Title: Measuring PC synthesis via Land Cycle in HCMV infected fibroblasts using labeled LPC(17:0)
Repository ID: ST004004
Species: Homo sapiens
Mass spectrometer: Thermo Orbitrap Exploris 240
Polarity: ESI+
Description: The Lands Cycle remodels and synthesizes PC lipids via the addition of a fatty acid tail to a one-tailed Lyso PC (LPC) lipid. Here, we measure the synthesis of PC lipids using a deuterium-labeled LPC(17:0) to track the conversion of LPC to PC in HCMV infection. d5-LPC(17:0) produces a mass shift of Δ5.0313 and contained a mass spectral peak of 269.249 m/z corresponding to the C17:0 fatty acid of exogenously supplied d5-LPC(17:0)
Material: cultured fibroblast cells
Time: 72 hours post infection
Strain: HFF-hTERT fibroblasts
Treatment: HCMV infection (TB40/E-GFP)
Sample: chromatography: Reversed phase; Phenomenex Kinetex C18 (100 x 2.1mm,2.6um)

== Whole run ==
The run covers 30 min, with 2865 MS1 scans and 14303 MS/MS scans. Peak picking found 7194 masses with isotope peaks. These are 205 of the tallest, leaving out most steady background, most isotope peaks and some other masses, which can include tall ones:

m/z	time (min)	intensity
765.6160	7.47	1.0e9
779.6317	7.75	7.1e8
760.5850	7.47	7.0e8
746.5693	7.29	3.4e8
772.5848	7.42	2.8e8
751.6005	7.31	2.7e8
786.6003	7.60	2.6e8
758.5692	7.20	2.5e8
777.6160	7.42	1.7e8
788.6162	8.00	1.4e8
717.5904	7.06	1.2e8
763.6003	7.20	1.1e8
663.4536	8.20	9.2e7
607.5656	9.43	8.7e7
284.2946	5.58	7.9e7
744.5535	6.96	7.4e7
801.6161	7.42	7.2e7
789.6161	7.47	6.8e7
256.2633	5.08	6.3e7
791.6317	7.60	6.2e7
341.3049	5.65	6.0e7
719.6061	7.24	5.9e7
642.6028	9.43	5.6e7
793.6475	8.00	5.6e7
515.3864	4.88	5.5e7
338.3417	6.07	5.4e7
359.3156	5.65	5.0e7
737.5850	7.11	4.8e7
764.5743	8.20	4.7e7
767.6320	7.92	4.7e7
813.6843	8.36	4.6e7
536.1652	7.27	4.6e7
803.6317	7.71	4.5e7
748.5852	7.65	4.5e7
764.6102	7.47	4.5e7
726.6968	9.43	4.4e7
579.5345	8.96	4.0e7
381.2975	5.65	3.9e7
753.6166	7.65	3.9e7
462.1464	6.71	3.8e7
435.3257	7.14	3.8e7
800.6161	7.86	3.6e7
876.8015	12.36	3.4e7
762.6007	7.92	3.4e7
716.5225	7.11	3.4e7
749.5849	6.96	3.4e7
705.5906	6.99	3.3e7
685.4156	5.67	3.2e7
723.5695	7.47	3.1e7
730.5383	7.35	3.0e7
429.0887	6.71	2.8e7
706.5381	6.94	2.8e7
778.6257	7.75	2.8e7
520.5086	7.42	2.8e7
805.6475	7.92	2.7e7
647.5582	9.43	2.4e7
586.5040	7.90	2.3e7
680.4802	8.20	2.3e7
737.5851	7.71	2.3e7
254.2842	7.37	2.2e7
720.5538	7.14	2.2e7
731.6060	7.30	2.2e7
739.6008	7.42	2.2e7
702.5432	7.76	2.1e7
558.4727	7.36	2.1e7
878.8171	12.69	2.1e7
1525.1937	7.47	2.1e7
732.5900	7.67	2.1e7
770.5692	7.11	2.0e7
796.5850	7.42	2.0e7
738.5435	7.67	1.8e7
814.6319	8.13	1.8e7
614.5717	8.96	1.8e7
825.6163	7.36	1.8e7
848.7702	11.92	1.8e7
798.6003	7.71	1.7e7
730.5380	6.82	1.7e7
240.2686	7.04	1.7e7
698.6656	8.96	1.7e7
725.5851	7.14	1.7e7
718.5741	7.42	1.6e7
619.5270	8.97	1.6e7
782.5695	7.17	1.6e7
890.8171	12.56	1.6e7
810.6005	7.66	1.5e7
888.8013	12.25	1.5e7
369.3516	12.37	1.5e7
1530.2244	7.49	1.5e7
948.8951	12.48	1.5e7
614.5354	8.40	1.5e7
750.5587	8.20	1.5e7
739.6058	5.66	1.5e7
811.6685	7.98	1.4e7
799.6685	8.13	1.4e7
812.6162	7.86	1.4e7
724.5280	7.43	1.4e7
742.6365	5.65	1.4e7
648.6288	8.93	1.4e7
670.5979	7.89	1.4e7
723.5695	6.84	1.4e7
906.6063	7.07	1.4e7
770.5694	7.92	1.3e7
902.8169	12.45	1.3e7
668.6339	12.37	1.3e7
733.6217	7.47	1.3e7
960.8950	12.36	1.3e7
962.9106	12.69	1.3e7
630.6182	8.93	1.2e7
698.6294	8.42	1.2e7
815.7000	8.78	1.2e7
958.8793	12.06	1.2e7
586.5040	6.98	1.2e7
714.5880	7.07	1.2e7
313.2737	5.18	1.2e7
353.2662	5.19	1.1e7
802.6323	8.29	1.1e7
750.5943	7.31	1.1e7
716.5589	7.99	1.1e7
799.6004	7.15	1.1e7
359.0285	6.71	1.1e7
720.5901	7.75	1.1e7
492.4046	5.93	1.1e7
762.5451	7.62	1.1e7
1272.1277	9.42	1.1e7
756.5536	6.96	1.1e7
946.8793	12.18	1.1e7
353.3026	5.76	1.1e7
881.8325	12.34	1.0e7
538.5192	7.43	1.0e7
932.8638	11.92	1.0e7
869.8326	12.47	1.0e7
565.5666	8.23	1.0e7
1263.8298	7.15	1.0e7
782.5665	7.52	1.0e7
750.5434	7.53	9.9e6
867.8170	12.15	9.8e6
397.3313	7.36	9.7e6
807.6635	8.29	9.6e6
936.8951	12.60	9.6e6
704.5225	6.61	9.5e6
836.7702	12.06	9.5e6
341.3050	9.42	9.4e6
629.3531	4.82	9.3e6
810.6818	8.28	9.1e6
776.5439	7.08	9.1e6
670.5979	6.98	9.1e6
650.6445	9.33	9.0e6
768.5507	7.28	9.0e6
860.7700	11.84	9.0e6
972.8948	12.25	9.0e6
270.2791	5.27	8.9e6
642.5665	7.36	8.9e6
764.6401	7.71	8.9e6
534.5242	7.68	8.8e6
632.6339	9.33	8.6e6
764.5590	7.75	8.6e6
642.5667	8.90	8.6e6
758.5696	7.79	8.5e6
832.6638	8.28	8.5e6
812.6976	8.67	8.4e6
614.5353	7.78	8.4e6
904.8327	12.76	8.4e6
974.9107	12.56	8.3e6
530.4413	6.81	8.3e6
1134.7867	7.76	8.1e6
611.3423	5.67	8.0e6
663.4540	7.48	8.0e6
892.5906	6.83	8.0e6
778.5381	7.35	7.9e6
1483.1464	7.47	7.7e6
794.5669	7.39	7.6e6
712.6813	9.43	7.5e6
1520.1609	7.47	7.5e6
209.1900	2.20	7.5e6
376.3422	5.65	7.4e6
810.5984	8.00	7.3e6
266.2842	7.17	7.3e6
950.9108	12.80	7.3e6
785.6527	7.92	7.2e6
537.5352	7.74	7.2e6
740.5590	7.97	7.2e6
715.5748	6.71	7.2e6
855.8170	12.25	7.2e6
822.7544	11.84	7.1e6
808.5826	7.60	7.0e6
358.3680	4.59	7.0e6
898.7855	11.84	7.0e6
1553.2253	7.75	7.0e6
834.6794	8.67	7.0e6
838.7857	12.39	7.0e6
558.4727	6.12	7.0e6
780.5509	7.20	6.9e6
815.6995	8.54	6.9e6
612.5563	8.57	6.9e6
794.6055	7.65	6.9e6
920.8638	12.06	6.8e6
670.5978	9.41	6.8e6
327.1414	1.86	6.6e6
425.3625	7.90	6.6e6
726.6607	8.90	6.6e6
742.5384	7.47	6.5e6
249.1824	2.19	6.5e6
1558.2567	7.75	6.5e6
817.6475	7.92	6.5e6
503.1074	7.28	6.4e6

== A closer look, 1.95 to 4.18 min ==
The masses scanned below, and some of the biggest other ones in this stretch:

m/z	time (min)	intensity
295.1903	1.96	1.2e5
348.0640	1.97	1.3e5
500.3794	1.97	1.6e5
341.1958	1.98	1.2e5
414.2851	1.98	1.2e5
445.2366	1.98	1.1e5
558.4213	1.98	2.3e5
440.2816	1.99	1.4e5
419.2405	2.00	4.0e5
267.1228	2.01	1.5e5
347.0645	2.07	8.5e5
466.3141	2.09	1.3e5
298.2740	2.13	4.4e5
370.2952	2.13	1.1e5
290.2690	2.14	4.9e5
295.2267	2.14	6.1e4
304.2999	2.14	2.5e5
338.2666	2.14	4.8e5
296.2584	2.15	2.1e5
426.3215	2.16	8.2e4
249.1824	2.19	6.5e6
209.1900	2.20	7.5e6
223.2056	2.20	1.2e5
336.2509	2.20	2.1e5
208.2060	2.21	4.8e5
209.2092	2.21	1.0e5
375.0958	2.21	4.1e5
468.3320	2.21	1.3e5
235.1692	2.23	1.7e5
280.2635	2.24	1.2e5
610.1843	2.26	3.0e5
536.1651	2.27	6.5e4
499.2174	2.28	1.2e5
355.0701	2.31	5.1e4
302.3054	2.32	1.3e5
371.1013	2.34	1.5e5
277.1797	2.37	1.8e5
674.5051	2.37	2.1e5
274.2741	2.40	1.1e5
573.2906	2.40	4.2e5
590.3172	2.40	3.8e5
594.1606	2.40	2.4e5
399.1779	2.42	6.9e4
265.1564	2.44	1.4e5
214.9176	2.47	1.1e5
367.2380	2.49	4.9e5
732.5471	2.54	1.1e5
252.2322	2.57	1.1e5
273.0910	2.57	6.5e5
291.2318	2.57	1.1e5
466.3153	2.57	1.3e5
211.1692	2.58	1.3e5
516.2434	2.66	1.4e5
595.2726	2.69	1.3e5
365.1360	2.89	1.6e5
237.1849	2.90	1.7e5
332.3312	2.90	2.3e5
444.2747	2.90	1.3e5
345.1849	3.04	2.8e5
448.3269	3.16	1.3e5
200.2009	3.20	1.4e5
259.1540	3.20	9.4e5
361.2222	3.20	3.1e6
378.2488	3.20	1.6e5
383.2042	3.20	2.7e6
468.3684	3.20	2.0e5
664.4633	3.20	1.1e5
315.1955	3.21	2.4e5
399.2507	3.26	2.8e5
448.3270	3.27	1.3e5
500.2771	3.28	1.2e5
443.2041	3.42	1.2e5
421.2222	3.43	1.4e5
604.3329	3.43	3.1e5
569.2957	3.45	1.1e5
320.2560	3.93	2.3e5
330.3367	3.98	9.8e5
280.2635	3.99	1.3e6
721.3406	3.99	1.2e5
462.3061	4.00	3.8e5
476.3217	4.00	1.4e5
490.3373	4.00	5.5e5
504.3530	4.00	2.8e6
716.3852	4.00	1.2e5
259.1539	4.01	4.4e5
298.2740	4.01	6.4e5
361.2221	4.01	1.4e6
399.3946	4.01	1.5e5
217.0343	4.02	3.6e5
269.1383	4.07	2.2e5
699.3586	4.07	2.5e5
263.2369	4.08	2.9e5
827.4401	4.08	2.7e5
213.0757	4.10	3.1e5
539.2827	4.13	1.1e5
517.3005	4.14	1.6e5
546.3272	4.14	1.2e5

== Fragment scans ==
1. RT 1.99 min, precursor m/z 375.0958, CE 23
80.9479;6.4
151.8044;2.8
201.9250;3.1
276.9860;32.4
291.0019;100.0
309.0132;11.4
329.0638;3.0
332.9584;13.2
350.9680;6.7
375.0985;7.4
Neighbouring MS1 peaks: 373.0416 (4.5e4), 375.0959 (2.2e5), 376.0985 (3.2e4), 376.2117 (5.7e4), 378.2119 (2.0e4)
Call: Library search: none. Formula: undetermined.

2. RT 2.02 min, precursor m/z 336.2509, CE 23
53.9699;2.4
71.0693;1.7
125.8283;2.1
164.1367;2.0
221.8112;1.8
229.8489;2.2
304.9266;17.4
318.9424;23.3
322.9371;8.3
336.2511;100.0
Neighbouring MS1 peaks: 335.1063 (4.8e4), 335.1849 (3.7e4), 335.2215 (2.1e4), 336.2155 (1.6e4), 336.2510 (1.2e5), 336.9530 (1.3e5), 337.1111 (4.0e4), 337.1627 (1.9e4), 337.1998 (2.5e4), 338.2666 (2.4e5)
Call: Ion formula C18H35NNaO3+; adduct and structure open. This ion alone may not settle the call.

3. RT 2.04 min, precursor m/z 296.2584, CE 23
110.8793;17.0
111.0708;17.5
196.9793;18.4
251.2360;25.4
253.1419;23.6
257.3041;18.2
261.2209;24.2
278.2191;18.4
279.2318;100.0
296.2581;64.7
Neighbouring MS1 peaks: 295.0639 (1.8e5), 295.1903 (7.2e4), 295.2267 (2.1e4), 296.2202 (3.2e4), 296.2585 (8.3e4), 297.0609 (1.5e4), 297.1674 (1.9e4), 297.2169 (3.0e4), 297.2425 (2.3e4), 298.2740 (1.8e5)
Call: Assigned product ions: 279.2318 C18H31O2+, 261.2209 C18H29O+, 251.2360 C17H31O+. Ion formula C18H34NO2+; adduct and structure open.

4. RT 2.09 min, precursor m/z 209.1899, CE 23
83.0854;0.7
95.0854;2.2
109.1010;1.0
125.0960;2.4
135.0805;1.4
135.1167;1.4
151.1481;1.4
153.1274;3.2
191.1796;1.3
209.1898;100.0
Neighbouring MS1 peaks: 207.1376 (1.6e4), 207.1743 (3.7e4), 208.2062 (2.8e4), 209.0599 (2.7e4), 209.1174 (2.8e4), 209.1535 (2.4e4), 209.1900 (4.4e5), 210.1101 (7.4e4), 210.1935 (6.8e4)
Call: Assigned product ions: 153.1274 C10H17O+, 135.1167 C10H15+, 125.0960 C8H13O+, 95.0854 C7H11+. Ion formula C14H25O+; adduct and structure open.

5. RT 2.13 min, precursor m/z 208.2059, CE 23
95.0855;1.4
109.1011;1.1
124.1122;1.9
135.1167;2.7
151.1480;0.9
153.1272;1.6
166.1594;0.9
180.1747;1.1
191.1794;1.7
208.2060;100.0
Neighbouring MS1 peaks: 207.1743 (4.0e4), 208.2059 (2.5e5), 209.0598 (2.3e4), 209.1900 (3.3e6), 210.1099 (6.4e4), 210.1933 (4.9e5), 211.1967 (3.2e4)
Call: Assigned product ions: 191.1794 C14H23+, 135.1167 C10H15+, 124.1122 C8H14N+. Likely formula C14H25N ([M+H]+, ion C14H26N+).
Possible structures for C14H25N [M+H]+ (probability):
10% tetradec-7-enenitrile, CCCCCCC=CCCCCCC#N
90% not listed

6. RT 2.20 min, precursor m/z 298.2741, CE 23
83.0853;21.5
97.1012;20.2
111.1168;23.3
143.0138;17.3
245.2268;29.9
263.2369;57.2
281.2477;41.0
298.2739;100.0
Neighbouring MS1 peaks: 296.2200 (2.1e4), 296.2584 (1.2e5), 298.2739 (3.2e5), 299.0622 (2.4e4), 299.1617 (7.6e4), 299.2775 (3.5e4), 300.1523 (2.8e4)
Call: Assigned ions: 281.2477 C18H33O2+, 263.2369 C18H31O+, 245.2268 C18H29+, 111.1168 C8H15+, 97.1012 C7H13+, 83.0853 C6H11+. Ion formula C18H36NO2+; adduct and structure open.

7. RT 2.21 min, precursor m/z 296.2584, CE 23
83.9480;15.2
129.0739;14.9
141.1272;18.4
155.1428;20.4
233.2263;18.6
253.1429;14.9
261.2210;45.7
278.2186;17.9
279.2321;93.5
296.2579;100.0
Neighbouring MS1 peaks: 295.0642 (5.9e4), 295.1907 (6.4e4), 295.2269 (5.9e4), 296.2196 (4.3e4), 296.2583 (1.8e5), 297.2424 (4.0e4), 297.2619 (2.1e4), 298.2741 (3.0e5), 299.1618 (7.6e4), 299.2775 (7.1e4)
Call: Fragment formulas: 279.2321 C18H31O2+, 261.2210 C18H29O+, 155.1428 C10H19O+. Ion formula C18H34NO2+; adduct and structure open.

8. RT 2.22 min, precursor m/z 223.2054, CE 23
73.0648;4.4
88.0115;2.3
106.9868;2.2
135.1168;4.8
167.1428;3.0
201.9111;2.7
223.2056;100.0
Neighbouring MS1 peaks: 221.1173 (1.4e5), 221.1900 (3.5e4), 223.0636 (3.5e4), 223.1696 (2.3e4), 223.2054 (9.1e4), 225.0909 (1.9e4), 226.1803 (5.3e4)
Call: Assigned product ions: 135.1168 C10H15+, 73.0648 C4H9O+. Ion formula C15H27O+; adduct and structure open.
Possible structures for C15H26O [M+H]+ (probability):
14% Agarospirol, CC1=CCCC(C)C12CCC(C(C)(C)O)C2
86% not listed

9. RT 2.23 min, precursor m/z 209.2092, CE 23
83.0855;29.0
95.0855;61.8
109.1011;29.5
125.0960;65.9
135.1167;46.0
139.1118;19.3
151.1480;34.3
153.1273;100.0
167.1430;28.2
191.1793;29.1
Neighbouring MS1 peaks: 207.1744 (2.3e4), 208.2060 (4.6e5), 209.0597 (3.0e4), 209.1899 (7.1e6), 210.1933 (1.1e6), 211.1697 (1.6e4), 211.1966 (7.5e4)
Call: Ion formula C14H26N+; adduct and structure open. The selected precursor is its M+1 isotope peak. The spectrum may be mixed.

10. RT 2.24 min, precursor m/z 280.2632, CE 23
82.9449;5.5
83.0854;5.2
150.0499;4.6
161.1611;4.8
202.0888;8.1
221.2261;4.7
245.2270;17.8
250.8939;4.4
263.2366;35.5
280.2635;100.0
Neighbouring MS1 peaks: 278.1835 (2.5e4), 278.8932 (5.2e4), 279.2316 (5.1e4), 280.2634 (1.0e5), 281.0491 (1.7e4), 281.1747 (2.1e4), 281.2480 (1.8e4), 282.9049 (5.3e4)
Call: Peaks explained: 263.2366 C18H31O+, 245.2270 C18H29+, 221.2261 C16H29+, 83.0854 C6H11+. Ion formula C18H34NO+; adduct and structure open.

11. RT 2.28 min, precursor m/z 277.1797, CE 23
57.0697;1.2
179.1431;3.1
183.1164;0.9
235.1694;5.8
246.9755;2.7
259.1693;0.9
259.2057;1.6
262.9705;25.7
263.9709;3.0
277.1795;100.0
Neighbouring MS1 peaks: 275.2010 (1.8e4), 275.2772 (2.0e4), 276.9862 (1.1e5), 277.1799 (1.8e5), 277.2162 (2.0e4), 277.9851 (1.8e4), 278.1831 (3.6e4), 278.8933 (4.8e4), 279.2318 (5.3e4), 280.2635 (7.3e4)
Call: Best ion formula, uncertain: C17H25O3+. A better scan would help confirm this.

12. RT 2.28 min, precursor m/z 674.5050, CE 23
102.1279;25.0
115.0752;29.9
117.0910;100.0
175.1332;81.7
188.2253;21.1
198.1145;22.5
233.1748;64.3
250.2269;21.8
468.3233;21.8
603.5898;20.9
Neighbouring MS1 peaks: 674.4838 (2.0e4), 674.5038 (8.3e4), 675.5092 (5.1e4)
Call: Ion formula C33H72NO12+; adduct and structure open. Likely class: Organooxygen compounds. A better scan would help confirm this.

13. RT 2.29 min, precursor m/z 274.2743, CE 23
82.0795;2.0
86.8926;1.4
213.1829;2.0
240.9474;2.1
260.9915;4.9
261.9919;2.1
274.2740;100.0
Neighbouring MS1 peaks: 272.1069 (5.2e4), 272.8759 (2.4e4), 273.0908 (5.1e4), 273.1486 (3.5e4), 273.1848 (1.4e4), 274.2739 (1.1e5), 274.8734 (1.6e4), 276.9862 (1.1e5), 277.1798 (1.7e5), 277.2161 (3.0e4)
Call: Best ion formula, uncertain: C16H36NO2+. This ion alone may not settle the call.

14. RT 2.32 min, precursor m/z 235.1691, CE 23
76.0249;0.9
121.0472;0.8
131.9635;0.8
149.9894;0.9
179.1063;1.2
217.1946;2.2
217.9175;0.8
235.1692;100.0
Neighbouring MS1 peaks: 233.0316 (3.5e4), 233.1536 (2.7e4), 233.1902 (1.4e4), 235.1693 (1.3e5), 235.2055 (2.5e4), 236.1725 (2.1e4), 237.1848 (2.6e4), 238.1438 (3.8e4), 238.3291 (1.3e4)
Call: Best ion formula, uncertain: C15H23O2+.

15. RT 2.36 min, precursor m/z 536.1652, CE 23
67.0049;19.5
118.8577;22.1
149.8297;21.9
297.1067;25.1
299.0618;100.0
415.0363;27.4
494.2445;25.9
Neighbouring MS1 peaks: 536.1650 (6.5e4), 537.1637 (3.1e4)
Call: Likely siloxane background ion. A better scan would help confirm this.

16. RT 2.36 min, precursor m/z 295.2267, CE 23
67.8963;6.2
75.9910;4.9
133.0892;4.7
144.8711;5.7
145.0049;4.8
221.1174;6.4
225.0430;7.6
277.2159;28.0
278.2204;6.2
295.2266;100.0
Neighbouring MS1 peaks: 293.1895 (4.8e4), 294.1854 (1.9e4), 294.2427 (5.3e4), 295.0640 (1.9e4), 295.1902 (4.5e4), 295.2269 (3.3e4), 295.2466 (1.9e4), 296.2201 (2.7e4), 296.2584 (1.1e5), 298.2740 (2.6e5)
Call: Best ion formula, uncertain: C18H31O3+. The spectrum may be mixed.

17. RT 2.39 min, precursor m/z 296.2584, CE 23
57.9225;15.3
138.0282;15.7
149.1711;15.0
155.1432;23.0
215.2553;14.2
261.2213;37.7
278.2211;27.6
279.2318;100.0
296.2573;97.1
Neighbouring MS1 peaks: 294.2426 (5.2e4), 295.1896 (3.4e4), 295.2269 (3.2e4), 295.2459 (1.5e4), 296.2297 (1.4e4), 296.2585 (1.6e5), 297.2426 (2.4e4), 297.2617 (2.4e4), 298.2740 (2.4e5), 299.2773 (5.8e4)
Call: Fragments: 279.2318 C18H31O2+, 261.2213 C18H29O+, 155.1432 C10H19O+. Ion formula C18H34NO2+; adduct and structure open.

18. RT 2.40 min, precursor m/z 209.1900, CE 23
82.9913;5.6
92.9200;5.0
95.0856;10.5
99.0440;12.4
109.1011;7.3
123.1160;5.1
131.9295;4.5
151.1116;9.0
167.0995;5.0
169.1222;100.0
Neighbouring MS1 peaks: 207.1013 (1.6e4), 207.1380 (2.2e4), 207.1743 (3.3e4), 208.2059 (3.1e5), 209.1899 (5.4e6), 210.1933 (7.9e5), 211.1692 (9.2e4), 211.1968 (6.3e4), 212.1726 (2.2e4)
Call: Ion formula C14H25O+; adduct and structure open. A better scan would help confirm this. Some main peaks are unassigned, so the spectrum may be mixed.

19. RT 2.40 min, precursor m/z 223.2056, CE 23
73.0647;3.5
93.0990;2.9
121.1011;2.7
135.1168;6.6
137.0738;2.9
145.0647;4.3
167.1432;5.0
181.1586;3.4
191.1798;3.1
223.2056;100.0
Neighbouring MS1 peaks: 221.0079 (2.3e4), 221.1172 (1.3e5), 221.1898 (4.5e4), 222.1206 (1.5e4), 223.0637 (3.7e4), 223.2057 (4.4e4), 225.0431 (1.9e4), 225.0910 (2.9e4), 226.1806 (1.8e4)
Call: Fragment formulas: 191.1798 C14H23+, 181.1586 C12H21O+, 167.1432 C11H19O+, 135.1168 C10H15+, 121.1011 C9H13+, 73.0647 C4H9O+. Ion formula C15H27O+; adduct and structure open.

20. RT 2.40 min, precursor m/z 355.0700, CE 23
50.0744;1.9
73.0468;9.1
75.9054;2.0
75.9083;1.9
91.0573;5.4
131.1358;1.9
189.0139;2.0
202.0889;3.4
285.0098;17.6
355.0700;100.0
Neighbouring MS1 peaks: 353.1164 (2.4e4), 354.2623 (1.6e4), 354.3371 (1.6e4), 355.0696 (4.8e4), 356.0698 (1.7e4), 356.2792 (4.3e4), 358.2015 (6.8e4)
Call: Likely siloxane background ion.

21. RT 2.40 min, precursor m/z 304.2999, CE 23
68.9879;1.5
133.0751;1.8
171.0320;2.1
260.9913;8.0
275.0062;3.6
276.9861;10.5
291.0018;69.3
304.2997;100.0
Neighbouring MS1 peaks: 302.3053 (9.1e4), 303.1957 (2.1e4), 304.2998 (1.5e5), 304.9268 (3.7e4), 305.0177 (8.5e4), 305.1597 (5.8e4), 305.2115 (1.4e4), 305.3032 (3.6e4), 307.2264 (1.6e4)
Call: Best ion formula, uncertain: C21H38N+.

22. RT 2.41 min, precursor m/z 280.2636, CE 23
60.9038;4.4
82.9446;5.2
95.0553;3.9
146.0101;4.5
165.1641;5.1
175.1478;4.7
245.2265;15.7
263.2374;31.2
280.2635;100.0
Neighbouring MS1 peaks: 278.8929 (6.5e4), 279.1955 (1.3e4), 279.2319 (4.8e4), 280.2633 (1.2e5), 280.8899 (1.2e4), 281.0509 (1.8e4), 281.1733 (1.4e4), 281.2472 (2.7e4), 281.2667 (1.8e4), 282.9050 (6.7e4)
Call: Ion formula C18H34NO+; adduct and structure open.

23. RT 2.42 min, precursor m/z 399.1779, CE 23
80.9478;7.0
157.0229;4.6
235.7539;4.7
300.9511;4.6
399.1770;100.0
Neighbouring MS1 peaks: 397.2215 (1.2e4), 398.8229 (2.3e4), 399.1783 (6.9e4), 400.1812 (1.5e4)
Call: Best ion formula, uncertain: C21H28NaO6+. A better scan would help confirm this.

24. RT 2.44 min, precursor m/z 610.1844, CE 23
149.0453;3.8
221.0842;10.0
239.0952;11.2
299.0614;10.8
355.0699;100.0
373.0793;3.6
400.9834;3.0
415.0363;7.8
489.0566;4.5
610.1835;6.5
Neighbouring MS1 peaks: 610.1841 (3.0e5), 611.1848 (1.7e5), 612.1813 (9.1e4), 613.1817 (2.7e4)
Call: Likely siloxane background ion.

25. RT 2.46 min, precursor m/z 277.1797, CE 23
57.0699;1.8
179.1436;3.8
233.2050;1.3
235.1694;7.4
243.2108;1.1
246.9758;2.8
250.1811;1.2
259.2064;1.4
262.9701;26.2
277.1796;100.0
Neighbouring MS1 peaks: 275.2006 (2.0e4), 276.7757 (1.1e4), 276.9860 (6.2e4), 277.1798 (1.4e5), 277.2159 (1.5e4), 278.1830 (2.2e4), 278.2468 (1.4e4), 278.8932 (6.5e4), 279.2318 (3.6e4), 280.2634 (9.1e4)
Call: Best ion formula, uncertain: C17H25O3+. A better scan would help confirm this.

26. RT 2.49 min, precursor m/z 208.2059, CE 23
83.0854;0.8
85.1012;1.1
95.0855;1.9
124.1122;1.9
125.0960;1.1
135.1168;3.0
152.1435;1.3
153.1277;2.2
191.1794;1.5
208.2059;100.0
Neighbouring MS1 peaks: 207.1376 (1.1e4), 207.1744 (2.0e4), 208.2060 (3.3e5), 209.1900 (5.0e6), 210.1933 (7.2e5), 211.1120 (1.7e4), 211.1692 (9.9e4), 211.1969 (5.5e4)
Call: Fragment formulas: 191.1794 C14H23+, 135.1168 C10H15+, 124.1122 C8H14N+, 95.0855 C7H11+. Likely formula C14H25N ([M+H]+, ion C14H26N+).
Possible structures for C14H25N [M+H]+ (probability):
10% tetradec-7-enenitrile, CCCCCCC=CCCCCCC#N
90% not listed

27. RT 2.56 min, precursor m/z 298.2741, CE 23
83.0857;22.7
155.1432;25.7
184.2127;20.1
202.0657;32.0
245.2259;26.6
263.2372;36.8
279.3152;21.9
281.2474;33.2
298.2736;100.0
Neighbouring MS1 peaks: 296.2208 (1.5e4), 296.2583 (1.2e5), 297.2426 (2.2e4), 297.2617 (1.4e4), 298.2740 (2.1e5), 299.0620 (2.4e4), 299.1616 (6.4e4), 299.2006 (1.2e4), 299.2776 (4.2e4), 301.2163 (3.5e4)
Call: Fragments: 281.2474 C18H33O2+, 263.2372 C18H31O+, 245.2259 C18H29+, 155.1432 C10H19O+, 83.0857 C6H11+. Ion formula C18H36NO2+; adduct and structure open.

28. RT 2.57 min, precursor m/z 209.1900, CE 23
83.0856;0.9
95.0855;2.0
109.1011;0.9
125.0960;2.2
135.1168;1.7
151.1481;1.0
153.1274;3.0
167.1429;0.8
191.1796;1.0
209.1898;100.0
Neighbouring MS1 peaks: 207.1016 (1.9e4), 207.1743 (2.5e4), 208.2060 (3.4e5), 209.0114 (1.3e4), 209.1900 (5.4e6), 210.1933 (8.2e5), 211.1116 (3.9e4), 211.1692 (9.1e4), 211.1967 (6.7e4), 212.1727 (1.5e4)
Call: Assigned product ions: 153.1274 C10H17O+, 135.1168 C10H15+, 125.0960 C8H13O+, 95.0855 C7H11+. Ion formula C14H25O+; adduct and structure open.

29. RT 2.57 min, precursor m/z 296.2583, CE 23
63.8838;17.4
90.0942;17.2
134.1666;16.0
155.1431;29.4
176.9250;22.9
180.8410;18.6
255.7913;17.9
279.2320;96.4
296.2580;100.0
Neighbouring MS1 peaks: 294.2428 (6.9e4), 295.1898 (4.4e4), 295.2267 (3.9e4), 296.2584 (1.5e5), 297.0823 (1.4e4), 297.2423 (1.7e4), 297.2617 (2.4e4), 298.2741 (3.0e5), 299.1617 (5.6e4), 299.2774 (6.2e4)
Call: Assigned ions: 279.2320 C18H31O2+, 155.1431 C10H19O+. Ion formula C18H34NO2+; adduct and structure open.
Possible structures for C18H30O2 [M+NH4]+ (probability):
11% 2-methoxy-4-undecylphenol, CCCCCCCCCCCc1ccc(O)c(OC)c1
89% not listed

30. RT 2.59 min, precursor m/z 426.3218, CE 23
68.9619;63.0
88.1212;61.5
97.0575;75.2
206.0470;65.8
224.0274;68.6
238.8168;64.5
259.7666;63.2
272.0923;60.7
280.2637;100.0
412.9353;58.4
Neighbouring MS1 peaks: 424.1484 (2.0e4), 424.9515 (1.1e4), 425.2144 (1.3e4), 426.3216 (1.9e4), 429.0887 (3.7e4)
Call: Best ion formula, uncertain: C24H44NO5+. A better scan would help confirm this. Some main peaks are unassigned, so the spectrum may be mixed.

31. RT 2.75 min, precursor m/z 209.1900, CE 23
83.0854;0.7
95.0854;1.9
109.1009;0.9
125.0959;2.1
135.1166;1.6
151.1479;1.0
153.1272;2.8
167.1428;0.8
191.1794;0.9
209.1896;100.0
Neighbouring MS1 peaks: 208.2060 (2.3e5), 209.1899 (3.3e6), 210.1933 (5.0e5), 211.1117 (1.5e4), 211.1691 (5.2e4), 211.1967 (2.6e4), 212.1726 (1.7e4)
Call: Peaks explained: 191.1794 C14H23+, 153.1272 C10H17O+, 151.1479 C11H19+, 135.1166 C10H15+, 125.0959 C8H13O+, 95.0854 C7H11+. Ion formula C14H25O+; adduct and structure open.

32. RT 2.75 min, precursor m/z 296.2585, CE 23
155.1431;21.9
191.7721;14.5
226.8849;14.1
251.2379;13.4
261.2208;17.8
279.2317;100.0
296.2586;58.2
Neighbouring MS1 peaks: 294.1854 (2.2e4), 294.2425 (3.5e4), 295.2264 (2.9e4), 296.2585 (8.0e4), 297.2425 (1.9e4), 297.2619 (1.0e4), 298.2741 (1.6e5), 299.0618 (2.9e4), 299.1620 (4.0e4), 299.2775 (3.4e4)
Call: Assigned product ions: 279.2317 C18H31O2+, 261.2208 C18H29O+, 155.1431 C10H19O+. Ion formula C18H34NO2+; adduct and structure open.

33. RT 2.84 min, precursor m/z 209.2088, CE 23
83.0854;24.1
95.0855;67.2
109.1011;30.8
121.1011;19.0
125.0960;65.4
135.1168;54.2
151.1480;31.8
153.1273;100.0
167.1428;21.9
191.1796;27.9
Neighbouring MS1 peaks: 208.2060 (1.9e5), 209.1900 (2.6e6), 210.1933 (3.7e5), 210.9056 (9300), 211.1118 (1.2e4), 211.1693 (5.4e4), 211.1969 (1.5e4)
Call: Best ion formula, uncertain: C14H26N+. The selected precursor is its M+1 isotope peak. The spectrum may be mixed.

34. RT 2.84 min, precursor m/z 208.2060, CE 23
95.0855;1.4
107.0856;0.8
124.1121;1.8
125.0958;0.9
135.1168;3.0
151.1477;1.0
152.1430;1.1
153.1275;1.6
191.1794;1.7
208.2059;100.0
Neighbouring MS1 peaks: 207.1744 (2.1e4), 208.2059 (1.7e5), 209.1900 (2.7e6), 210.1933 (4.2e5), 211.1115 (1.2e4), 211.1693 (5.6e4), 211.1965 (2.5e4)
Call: Fragment formulas: 191.1794 C14H23+, 135.1168 C10H15+, 124.1121 C8H14N+, 95.0855 C7H11+. Likely formula C14H25N ([M+H]+, ion C14H26N+).
Possible structures for C14H25N [M+H]+ (probability):
10% tetradec-7-enenitrile, CCCCCCC=CCCCCCC#N
90% not listed

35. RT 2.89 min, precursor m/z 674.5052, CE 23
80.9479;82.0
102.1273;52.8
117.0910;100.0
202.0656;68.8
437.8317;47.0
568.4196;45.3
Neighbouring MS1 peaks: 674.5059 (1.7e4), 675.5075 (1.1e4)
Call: Best ion formula, uncertain: C33H72NO12+. A better scan would help confirm this.

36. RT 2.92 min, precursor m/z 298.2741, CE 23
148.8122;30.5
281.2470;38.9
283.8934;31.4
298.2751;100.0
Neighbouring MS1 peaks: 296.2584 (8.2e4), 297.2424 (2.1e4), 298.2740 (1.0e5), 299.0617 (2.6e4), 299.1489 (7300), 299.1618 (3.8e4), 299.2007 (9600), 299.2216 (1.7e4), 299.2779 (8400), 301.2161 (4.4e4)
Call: Ion formula C18H36NO2+; adduct and structure open.

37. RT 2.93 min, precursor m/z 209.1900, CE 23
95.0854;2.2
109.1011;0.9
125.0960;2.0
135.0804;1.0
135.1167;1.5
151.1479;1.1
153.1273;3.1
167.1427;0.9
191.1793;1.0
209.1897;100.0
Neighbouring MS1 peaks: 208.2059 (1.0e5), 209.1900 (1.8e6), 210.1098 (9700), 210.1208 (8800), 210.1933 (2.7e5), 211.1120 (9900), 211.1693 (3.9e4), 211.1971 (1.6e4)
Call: Assigned product ions: 153.1273 C10H17O+, 125.0960 C8H13O+, 95.0854 C7H11+. Ion formula C14H25O+; adduct and structure open.

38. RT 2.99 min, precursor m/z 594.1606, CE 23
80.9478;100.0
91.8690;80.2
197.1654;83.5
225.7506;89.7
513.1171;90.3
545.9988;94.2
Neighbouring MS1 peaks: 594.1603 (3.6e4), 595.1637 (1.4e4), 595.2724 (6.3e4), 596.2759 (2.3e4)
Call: Best ion formula, uncertain: C30H28NO12+. A better scan would help confirm this. Some main peaks are unassigned, so the spectrum may be mixed.

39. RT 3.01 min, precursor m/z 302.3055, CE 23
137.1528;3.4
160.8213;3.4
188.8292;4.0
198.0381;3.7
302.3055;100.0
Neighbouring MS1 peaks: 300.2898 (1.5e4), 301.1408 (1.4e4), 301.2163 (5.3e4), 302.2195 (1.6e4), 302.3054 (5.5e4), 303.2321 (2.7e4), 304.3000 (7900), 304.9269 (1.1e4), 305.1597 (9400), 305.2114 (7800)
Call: Best ion formula, uncertain: C18H40NO2+.

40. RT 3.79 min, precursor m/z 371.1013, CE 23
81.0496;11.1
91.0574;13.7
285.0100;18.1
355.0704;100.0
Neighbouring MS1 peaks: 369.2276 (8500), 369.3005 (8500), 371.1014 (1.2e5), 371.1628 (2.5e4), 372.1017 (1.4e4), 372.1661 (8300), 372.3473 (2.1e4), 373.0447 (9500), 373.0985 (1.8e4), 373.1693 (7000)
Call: Likely siloxane background ion. A better scan would help confirm this.

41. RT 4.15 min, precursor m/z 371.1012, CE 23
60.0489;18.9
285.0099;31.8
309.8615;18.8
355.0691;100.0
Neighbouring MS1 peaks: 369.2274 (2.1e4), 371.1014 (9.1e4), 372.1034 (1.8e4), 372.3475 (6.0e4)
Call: Likely siloxane background ion. A better scan would help confirm this.

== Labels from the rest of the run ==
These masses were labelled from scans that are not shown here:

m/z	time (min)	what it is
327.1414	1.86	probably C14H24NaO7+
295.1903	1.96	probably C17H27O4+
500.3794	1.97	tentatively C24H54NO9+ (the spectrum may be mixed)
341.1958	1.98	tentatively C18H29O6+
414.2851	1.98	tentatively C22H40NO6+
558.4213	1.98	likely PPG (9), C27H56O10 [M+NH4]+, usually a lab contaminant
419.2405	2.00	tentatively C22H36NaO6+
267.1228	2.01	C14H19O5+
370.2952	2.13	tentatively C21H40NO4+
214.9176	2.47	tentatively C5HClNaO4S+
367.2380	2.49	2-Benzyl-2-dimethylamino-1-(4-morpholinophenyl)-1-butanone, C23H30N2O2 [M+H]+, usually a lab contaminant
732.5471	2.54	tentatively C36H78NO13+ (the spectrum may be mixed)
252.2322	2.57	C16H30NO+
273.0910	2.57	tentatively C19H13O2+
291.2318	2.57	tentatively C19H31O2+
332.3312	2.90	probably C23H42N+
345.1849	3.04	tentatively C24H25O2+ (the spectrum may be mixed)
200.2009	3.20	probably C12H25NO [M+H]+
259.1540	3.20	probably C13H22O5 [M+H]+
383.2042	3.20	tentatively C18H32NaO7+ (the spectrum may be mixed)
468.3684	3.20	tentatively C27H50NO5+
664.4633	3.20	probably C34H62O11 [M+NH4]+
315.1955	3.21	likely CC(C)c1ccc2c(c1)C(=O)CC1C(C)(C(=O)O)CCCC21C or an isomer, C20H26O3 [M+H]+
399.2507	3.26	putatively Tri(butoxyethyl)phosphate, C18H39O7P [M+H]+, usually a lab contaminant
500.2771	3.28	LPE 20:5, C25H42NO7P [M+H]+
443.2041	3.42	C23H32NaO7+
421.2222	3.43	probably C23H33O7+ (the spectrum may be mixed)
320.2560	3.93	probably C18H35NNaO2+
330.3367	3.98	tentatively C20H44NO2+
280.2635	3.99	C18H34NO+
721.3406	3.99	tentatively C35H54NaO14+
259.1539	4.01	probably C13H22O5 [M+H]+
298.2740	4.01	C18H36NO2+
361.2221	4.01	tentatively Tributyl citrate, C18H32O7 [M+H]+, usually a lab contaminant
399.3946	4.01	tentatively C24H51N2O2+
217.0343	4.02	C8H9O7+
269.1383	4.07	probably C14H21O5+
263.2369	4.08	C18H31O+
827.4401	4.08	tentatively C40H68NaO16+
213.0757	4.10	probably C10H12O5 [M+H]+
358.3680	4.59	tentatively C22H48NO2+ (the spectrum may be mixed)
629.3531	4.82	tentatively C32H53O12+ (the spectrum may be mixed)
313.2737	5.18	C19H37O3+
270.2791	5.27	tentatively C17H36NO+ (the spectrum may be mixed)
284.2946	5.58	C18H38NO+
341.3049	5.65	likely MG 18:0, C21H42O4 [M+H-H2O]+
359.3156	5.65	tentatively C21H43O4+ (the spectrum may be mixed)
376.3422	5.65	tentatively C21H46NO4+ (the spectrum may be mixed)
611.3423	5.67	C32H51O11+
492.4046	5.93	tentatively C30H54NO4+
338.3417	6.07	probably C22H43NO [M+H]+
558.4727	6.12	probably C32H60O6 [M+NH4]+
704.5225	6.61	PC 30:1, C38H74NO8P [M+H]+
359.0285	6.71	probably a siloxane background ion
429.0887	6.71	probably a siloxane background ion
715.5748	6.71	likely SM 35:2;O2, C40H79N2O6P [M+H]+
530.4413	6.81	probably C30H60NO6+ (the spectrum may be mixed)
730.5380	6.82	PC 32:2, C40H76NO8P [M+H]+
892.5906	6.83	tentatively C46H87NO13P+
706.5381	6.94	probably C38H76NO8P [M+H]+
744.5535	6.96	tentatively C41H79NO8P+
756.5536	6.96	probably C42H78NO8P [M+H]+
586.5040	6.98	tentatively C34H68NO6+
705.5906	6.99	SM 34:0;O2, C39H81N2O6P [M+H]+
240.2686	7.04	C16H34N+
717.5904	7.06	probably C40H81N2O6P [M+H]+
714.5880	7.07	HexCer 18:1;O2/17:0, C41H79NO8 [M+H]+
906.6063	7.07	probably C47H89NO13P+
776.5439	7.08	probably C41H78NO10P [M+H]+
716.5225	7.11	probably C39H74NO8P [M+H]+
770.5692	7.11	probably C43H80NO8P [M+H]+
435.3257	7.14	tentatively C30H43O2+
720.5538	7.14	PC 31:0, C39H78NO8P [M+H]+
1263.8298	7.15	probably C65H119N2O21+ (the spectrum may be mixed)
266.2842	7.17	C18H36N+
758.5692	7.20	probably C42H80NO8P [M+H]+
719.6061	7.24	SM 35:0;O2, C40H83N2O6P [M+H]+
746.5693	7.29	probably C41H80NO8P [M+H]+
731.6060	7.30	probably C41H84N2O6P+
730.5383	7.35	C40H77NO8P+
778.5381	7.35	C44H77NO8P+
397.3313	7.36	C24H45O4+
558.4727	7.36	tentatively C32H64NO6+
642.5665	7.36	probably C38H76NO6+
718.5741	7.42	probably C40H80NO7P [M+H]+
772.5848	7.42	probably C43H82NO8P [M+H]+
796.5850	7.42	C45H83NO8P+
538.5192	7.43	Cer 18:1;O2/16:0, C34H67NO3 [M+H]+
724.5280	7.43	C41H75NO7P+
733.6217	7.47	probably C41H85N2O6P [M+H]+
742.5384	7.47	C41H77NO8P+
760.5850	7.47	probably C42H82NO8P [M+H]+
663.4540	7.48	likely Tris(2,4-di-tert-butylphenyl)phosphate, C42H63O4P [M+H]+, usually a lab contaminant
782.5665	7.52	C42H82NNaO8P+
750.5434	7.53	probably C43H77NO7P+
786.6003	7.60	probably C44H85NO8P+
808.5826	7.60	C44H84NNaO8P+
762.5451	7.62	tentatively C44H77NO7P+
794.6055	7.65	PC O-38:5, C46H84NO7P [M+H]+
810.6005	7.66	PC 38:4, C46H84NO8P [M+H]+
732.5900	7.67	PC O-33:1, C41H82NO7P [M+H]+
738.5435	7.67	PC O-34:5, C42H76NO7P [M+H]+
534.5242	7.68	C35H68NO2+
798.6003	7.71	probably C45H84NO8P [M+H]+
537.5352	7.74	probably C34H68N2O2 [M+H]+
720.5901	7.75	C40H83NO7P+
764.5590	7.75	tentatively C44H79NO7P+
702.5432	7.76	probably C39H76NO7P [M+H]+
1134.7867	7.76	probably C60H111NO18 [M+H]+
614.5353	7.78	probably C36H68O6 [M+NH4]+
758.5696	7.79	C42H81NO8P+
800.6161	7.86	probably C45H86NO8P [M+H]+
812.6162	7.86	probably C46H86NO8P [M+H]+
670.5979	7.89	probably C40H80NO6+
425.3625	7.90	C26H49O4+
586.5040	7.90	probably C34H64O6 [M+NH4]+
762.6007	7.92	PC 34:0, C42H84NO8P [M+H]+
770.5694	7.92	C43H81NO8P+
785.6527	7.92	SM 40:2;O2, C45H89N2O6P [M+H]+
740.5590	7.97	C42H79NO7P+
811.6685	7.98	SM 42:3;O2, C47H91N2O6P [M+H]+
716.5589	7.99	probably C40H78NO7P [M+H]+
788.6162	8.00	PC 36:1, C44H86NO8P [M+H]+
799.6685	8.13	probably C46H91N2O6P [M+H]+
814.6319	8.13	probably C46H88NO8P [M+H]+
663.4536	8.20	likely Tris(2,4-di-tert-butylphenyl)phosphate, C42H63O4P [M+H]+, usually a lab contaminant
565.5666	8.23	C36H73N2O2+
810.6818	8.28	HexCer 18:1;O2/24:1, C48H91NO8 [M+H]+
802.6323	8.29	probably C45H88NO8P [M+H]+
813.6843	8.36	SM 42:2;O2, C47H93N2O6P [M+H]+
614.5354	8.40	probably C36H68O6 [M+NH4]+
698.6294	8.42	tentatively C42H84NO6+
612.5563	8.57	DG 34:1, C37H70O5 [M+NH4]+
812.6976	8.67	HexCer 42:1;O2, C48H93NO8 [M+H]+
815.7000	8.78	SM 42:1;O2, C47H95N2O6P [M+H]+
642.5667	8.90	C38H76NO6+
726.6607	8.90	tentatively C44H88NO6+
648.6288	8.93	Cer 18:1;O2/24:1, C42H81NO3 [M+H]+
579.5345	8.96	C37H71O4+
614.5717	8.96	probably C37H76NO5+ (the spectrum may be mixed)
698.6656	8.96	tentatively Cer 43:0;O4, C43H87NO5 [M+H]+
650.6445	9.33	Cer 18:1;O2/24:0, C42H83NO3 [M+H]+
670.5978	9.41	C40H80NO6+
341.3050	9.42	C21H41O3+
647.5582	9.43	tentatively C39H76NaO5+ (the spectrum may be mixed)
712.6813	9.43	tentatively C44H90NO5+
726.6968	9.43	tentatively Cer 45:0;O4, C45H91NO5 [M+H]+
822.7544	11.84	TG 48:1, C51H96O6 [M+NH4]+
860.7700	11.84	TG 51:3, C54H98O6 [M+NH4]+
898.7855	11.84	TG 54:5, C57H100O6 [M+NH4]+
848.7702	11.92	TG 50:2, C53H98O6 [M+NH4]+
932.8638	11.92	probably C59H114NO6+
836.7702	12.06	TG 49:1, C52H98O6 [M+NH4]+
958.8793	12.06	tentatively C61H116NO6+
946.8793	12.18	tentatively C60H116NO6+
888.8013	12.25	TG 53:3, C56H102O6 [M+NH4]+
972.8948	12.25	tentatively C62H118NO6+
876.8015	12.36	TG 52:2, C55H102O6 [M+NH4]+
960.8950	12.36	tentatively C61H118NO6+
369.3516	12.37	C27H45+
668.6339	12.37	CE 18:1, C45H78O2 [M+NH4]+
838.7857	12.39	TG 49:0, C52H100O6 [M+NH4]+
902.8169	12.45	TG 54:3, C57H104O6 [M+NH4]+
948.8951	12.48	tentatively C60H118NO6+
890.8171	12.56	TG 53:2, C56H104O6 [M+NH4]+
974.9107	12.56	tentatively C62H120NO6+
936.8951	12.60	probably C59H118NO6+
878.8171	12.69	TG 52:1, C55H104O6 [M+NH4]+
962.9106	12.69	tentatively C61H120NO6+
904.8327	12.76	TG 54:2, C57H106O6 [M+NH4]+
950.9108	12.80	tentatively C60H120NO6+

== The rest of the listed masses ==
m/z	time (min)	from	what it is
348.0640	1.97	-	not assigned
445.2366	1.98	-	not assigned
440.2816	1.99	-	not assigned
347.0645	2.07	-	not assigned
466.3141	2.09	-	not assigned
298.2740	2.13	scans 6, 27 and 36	C18H36NO2+
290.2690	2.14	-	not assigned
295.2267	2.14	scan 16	tentatively C18H31O3+ (the spectrum may be mixed)
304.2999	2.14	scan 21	tentatively C21H38N+
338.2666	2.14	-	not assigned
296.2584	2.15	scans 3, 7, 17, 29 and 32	C18H34NO2+
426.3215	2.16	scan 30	tentatively C24H44NO5+ (the spectrum may be mixed)
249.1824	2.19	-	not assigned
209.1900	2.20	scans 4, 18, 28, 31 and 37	C14H25O+
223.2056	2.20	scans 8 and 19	C15H27O+
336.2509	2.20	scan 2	probably C18H35NNaO3+
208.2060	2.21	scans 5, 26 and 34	probably C14H25N [M+H]+
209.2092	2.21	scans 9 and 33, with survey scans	probably an isotope peak of 208.2060
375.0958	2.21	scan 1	not assigned
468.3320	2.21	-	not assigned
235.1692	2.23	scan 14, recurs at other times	tentatively C15H23O2+ (perhaps background, or a peak's tail)
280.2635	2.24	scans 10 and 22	C18H34NO+
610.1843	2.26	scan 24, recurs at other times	probably a siloxane background ion (perhaps background, or a peak's tail)
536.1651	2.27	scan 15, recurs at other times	probably a siloxane background ion (perhaps background, or a peak's tail)
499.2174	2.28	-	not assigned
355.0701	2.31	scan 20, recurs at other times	probably a siloxane background ion (perhaps background, or a peak's tail)
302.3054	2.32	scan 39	tentatively C18H40NO2+
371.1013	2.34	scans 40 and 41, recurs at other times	probably a siloxane background ion (perhaps background, or a peak's tail)
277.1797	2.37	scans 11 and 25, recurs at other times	tentatively C17H25O3+ (perhaps background, or a peak's tail)
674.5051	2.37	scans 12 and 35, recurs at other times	probably C33H72NO12+ (perhaps background, or a peak's tail)
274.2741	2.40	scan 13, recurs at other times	tentatively C16H36NO2+ (perhaps background, or a peak's tail)
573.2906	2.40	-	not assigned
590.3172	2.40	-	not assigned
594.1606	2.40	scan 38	tentatively C30H28NO12+ (the spectrum may be mixed)
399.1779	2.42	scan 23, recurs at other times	tentatively C21H28NaO6+ (perhaps background, or a peak's tail)
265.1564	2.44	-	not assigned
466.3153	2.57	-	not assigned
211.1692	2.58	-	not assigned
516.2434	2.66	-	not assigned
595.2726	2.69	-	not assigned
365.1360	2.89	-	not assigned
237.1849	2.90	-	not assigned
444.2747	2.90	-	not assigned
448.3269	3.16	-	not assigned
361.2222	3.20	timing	probably [M+H]+ of the molecule that gives 383.2042 (tentatively C18H32O7)
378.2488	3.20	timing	probably [M+NH4]+ of the molecule that gives 383.2042 (tentatively C18H32O7)
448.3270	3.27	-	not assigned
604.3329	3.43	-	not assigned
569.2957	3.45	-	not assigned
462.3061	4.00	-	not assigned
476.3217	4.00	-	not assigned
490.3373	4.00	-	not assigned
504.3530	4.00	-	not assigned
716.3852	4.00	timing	probably [M+NH4]+ of the molecule that gives 721.3406 (tentatively C35H54O14)
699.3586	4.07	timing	probably [M+H]+ of the molecule that gives 721.3406 (tentatively C35H54O14)
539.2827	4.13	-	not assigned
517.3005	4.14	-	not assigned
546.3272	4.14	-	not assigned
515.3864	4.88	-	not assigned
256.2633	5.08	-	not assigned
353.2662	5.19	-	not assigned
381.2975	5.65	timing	probably [M+Na]+ of the molecule that gives 359.3156 (tentatively C21H42O4)
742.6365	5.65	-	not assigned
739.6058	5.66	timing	probably [2M+Na]+ of the molecule that gives 341.3049 (likely MG 18:0)
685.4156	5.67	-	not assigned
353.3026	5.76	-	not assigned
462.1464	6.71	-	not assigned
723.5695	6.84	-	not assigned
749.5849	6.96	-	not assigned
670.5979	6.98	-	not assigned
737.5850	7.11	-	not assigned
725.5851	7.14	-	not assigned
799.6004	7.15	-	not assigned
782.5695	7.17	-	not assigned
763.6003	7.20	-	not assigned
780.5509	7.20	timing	probably [M+Na]+ of the molecule that gives 758.5692 (C42H80NO8P)
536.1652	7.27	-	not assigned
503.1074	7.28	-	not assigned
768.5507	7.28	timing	probably [M+Na]+ of the molecule that gives 746.5693 (C41H80NO8P)
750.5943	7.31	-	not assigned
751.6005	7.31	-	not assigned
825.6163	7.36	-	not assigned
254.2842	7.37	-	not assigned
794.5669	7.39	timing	probably [M+Na]+ of the molecule that gives 772.5848 (C43H82NO8P)
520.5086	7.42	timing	probably [M+H-H2O]+ of the molecule that gives 538.5192 (Cer 18:1;O2/16:0)
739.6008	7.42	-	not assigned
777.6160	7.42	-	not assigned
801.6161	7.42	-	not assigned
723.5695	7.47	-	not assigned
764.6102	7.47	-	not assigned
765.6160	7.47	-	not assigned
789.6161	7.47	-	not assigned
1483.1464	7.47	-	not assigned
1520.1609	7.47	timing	probably [2M+H]+ of the molecule that gives 760.5850 (C42H82NO8P)
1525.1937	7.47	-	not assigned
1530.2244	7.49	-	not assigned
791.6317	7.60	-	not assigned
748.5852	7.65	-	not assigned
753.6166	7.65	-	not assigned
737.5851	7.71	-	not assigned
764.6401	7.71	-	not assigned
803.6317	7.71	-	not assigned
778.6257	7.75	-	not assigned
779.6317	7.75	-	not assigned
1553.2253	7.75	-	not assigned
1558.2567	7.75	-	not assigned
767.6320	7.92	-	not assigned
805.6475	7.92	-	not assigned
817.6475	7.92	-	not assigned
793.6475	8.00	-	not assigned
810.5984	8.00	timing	probably [M+Na]+ of the molecule that gives 788.6162 (PC 36:1)
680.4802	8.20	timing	probably [M+NH4]+ of the molecule that gives 663.4536 (likely Tris(2,4-di-tert-butylphenyl)phosphate), usually a lab contaminant
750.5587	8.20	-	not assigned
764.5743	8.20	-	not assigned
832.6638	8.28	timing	probably [M+Na]+ of the molecule that gives 810.6818 (HexCer 18:1;O2/24:1)
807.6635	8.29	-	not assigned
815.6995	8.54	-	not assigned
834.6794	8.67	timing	probably [M+Na]+ of the molecule that gives 812.6976 (HexCer 42:1;O2)
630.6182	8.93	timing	probably [M+H-H2O]+ of the molecule that gives 648.6288 (Cer 18:1;O2/24:1)
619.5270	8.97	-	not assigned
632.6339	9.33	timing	probably [M+H-H2O]+ of the molecule that gives 650.6445 (Cer 18:1;O2/24:0)
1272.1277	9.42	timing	probably [2M+Na]+ of the molecule that gives 647.5582 (tentatively C39H76O5)
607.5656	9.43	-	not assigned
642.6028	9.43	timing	probably [M+NH4]+ of the molecule that gives 647.5582 (tentatively C39H76O5)
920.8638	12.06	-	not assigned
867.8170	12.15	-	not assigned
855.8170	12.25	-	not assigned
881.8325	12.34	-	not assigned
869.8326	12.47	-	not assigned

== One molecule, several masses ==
- At 3.20 min, 3 masses probably come from one molecule, C18H32O7: 383.2042 [M+Na]+, 361.2222 [M+H]+ and 378.2488 [M+NH4]+.
- At 3.99 min, 3 masses probably come from one molecule, C35H54O14: 721.3406 [M+Na]+, 699.3586 [M+H]+ and 716.3852 [M+NH4]+.
- At 5.65 min, 2 masses probably come from one molecule, likely MG 18:0 (C21H42O4): 341.3049 [M+H-H2O]+ and 739.6058 [2M+Na]+.
- At 5.65 min, 2 masses probably come from one molecule, C21H42O4: 359.3156 [M+H]+ and 381.2975 [M+Na]+.
- At 7.20 min, 2 masses probably come from one molecule, C42H80NO8P: 758.5692 [M+H]+ and 780.5509 [M+Na]+.
- At 7.29 min, 2 masses probably come from one molecule, C41H80NO8P: 746.5693 [M+H]+ and 768.5507 [M+Na]+.
- At 7.42 min, 2 masses probably come from one molecule, C43H82NO8P: 772.5848 [M+H]+ and 794.5669 [M+Na]+.
- At 7.43 min, 2 masses probably come from one molecule, Cer 18:1;O2/16:0 (C34H67NO3): 538.5192 [M+H]+ and 520.5086 [M+H-H2O]+.
- At 7.47 min, 2 masses probably come from one molecule, C42H82NO8P: 760.5850 [M+H]+ and 1520.1609 [2M+H]+.
- At 8.00 min, 2 masses probably come from one molecule, PC 36:1 (C44H86NO8P): 788.6162 [M+H]+ and 810.5984 [M+Na]+.
- At 8.20 min, 2 masses probably come from one molecule, likely Tris(2,4-di-tert-butylphenyl)phosphate (C42H63O4P), usually a lab contaminant: 663.4536 [M+H]+ and 680.4802 [M+NH4]+.
- At 8.28 min, 2 masses probably come from one molecule, HexCer 18:1;O2/24:1 (C48H91NO8): 810.6818 [M+H]+ and 832.6638 [M+Na]+.
- At 8.67 min, 2 masses probably come from one molecule, HexCer 42:1;O2 (C48H93NO8): 812.6976 [M+H]+ and 834.6794 [M+Na]+.
- At 8.93 min, 2 masses probably come from one molecule, Cer 18:1;O2/24:1 (C42H81NO3): 648.6288 [M+H]+ and 630.6182 [M+H-H2O]+.
- At 9.33 min, 2 masses probably come from one molecule, Cer 18:1;O2/24:0 (C42H83NO3): 650.6445 [M+H]+ and 632.6339 [M+H-H2O]+.
- At 9.43 min, 3 masses probably come from one molecule, C39H76O5: 647.5582 [M+Na]+, 642.6028 [M+NH4]+ and 1272.1277 [2M+Na]+.